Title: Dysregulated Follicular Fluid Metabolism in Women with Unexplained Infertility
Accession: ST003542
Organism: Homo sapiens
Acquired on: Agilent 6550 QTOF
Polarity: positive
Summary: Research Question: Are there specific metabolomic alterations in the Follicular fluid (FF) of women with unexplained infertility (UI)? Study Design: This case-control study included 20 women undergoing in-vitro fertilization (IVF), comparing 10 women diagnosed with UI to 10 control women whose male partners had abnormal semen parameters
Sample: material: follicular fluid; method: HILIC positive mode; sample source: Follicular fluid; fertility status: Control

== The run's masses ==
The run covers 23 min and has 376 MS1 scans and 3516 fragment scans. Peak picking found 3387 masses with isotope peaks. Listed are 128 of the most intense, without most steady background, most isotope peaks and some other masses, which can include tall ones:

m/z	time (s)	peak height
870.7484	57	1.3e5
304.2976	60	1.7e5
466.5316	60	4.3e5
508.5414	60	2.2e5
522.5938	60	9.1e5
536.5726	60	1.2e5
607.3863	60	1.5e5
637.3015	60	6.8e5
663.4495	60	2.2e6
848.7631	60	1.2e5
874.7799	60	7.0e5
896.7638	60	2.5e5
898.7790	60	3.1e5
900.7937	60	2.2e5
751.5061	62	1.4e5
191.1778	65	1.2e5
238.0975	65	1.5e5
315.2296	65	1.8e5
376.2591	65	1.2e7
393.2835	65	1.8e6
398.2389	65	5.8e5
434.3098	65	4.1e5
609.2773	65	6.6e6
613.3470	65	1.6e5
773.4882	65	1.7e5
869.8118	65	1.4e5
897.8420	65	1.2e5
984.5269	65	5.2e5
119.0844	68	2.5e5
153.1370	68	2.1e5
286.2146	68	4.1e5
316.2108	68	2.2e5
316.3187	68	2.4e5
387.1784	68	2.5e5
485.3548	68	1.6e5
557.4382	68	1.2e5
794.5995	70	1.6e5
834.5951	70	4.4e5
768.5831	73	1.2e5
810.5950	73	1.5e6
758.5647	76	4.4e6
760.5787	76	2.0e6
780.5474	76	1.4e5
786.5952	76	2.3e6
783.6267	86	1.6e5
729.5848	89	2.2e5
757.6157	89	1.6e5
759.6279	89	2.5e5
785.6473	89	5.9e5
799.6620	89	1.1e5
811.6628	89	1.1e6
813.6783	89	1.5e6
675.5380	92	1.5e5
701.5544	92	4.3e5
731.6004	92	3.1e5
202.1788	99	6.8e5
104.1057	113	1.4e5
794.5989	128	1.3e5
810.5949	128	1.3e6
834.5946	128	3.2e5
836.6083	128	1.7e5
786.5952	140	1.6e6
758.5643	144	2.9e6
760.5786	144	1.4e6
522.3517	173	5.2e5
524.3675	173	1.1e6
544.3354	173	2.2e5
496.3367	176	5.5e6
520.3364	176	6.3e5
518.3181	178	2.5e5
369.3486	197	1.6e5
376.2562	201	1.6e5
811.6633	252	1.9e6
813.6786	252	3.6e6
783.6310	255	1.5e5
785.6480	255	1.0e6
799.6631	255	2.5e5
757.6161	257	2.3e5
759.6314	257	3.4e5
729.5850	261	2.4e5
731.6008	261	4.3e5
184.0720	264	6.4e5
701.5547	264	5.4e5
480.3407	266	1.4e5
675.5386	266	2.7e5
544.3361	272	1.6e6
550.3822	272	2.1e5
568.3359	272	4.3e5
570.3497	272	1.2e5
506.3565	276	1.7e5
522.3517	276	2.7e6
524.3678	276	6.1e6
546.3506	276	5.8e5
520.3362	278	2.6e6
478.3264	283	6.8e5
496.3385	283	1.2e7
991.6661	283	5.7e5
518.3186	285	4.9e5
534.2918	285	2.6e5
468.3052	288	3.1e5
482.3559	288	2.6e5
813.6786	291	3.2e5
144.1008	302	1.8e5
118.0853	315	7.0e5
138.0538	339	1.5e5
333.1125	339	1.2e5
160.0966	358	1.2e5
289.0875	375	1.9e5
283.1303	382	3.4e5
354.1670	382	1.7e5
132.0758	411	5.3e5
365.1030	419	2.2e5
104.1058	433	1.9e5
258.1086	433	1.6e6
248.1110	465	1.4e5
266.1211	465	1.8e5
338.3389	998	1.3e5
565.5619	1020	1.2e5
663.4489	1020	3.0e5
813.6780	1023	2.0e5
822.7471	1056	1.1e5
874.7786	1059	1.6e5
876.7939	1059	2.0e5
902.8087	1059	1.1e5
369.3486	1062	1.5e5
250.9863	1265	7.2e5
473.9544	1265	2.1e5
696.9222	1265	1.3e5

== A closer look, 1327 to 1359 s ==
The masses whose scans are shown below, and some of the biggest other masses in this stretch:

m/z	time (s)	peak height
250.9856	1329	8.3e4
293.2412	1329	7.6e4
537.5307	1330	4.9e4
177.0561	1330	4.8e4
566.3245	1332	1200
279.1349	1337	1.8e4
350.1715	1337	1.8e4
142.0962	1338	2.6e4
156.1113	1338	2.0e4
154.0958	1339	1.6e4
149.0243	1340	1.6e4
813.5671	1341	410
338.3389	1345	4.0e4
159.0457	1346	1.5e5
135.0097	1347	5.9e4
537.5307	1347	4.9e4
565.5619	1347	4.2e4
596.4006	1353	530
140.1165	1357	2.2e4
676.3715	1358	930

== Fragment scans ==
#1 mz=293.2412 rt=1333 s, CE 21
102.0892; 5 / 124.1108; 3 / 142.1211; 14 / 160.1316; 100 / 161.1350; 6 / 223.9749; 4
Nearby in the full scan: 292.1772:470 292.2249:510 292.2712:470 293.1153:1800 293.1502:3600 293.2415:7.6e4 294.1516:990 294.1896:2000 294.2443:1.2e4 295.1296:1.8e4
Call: [M+H]+ of C14H32N2O4; best candidate, uncertain: Edetol, CC(O)CN(CCN(CC(C)O)CC(C)O)CC(C)O. This spectrum alone may not be enough to confirm it.
Annotated peaks:
  142.1211 = C8H16NO+
  160.1316 = C8H18NO2+
Structure candidates for C14H32N2O4 [M+H]+, most likely first:
  Edetol, CC(O)CN(CCN(CC(C)O)CC(C)O)CC(C)O (0.62)
  not listed (0.38)

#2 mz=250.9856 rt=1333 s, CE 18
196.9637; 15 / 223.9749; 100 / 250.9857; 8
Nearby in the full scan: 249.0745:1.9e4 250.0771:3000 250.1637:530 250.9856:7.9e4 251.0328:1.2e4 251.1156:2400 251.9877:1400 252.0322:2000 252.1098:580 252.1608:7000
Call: Likely inorganic or metal-containing ion. This scan alone may not settle the call.

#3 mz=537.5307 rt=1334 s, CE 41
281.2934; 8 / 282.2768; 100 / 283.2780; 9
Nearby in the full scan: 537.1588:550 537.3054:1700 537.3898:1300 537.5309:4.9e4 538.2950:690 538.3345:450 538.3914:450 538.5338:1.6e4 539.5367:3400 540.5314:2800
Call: [M+H]+ of C34H68N2O2; a weak lead is N-[2-(hexadecanoylamino)ethyl]hexadecanamide, CCCCCCCCCCCCCCCC(=O)NCCNC(=O)CCCCCCCCCCCCCCC or something close to it.
Annotated peaks:
  281.2934 = C18H37N2+
  282.2768 = C18H36NO+

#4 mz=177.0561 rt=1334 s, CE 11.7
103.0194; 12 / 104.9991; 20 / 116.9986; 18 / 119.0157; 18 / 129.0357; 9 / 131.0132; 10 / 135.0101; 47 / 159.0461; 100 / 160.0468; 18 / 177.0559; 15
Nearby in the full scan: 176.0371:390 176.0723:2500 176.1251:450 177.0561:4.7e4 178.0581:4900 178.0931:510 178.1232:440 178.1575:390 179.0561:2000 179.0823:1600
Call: Reads as aluminium adduct ion (AlC5H12NO4+).

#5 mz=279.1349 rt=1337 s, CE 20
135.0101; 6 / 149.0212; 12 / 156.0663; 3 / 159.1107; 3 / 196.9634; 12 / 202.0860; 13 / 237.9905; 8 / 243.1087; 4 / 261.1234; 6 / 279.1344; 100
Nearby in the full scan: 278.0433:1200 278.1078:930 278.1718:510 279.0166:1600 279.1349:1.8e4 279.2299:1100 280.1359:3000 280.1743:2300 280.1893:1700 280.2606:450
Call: Precursor loses H2O to 261.1234. No formula scored well. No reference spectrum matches.

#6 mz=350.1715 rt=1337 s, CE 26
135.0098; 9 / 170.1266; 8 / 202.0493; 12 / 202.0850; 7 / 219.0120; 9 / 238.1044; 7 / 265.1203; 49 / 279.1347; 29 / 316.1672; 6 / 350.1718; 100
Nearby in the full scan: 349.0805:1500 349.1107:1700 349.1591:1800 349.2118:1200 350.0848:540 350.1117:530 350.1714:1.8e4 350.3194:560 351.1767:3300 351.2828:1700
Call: Tentative formulas, best first: C22H24NO3+ 0.58. Top candidate: [M+H]+ of C22H23NO3. Under C22H24NO3+: assigned ions: 279.1347 C19H19O2+, 265.1203 C18H17O2+, 202.0850 C12H12NO2+. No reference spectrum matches.

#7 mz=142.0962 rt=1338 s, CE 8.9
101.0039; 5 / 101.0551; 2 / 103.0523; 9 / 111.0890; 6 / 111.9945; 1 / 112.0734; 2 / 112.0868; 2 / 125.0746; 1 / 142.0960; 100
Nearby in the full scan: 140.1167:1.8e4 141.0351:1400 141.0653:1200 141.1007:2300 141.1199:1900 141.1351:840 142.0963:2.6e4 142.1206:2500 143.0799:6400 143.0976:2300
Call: Ion formula probably C6H12N3O+. This scan alone may not settle the call.

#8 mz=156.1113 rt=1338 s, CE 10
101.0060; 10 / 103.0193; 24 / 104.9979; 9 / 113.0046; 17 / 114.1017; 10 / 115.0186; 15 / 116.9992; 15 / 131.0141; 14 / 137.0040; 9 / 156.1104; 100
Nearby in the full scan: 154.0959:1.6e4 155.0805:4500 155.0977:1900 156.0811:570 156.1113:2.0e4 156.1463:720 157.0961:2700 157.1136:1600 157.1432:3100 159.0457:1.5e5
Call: Precursor loses C2H2O to 114.1017. Fragments with one fitting formula: 114.1017 C5H12N3+. No formula scored well. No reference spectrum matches.

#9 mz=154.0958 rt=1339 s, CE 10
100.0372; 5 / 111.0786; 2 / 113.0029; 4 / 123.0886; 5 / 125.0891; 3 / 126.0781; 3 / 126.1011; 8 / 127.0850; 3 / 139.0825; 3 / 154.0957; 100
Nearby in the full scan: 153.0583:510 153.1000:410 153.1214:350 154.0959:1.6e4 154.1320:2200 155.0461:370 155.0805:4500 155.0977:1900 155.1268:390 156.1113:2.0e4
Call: Precursor loses HCN to 127.0850, CO to 126.1011. Fragments with one fitting formula: 127.0850 C6H11N2O+, 126.1011 C6H12N3+. No formula scored well. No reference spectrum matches.

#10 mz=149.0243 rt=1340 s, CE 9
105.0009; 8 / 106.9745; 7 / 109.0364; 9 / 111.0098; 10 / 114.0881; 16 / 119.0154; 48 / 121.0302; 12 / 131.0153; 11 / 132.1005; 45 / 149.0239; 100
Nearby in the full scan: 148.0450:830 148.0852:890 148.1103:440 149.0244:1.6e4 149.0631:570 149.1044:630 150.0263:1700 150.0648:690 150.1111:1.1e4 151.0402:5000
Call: Precursor loses CO to 121.0302. No formula scored well. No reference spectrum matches.

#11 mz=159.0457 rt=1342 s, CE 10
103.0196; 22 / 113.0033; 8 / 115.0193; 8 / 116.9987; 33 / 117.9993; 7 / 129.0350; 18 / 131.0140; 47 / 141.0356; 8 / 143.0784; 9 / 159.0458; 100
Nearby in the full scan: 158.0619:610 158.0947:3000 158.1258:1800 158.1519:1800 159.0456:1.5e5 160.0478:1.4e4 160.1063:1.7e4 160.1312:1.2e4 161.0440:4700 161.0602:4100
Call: Precursor loses H2O to 141.0356, C2H4 to 131.0140, CH2O to 129.0350, C3H6 to 116.9987. No formula scored well. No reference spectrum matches.

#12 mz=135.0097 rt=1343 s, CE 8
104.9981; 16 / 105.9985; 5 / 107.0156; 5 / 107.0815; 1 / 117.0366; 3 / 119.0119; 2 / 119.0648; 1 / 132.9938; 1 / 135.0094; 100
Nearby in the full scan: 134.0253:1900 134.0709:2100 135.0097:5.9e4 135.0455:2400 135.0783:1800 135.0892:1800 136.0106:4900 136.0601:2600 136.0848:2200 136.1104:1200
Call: Precursor loses CO to 107.0156, CH2O to 104.9981. No formula scored well. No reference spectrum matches.

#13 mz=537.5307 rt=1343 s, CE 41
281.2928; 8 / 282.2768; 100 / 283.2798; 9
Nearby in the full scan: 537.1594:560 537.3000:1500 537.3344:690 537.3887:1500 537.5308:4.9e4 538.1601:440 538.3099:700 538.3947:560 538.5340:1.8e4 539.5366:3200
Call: [M+H]+ of C34H68N2O2; a weak lead is N-[2-(hexadecanoylamino)ethyl]hexadecanamide, CCCCCCCCCCCCCCCC(=O)NCCNC(=O)CCCCCCCCCCCCCCC or something close to it.
Annotated peaks:
  281.2928 = C18H37N2+
  282.2768 = C18H36NO+

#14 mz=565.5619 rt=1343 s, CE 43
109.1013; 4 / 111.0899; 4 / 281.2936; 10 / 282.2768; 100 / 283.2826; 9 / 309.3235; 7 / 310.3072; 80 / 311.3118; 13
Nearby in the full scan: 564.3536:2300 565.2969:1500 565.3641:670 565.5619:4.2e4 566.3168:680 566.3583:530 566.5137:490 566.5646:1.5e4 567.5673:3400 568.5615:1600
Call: [M+H]+ of C36H72N2O2; probably N-[2-(hexadecanoylamino)ethyl]octadecanamide, CCCCCCCCCCCCCCCCCC(=O)NCCNC(=O)CCCCCCCCCCCCCCC or a near isomer.
Annotated peaks:
  282.2768 = C18H36NO+
  309.3235 = C20H41N2+
  310.3072 = C20H40NO+

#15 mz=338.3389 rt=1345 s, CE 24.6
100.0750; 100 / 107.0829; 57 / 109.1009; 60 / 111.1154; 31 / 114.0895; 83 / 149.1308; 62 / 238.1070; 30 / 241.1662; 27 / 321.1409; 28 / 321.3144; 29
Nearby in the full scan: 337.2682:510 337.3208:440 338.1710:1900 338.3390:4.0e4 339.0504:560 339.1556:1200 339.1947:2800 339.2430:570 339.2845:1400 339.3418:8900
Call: The ion is C22H44NO+. Some main peaks are unassigned, so the spectrum may be mixed.

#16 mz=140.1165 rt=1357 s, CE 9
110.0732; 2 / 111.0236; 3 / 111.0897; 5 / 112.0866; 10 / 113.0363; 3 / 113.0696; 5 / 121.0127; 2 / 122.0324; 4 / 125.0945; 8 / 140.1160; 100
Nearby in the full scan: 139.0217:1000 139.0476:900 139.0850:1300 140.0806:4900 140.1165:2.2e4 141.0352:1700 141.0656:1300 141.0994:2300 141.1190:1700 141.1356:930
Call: Fragments with one fitting formula: 125.0945 C8H13O+. No formula scored well. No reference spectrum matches.

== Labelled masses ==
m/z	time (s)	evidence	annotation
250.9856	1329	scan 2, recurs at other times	probably an inorganic or metal-containing ion (perhaps background, or a peak's tail)
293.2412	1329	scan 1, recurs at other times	tentatively Edetol, C14H32N2O4 [M+H]+, usually a lab contaminant (perhaps background, or a peak's tail)
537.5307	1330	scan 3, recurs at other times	tentatively N-[2-(hexadecanoylamino)ethyl]hexadecanamide or an isomer, C34H68N2O2 [M+H]+, usually a lab contaminant (perhaps background, or a peak's tail)
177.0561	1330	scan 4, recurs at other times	probably an aluminium adduct ion (perhaps background, or a peak's tail)
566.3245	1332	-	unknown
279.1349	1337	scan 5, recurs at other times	unknown (perhaps background, or a peak's tail)
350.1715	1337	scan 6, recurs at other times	unknown (perhaps background, or a peak's tail)
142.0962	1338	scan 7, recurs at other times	tentatively C6H12N3O+ (perhaps background, or a peak's tail)
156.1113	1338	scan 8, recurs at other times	unknown (perhaps background, or a peak's tail)
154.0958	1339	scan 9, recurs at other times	unknown (perhaps background, or a peak's tail)
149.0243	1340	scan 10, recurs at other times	unknown (perhaps background, or a peak's tail)
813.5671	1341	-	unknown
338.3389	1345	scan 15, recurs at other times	probably C22H44NO+ (the spectrum may be mixed) (perhaps background, or a peak's tail)
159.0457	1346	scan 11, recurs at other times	unknown (perhaps background, or a peak's tail)
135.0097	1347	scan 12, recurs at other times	unknown (perhaps background, or a peak's tail)
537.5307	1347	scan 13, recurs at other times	tentatively N-[2-(hexadecanoylamino)ethyl]hexadecanamide or an isomer, C34H68N2O2 [M+H]+, usually a lab contaminant (perhaps background, or a peak's tail)
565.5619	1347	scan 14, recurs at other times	likely N-[2-(hexadecanoylamino)ethyl]octadecanamide or an isomer, C36H72N2O2 [M+H]+, usually a lab contaminant (perhaps background, or a peak's tail)
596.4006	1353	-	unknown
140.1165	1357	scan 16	unknown
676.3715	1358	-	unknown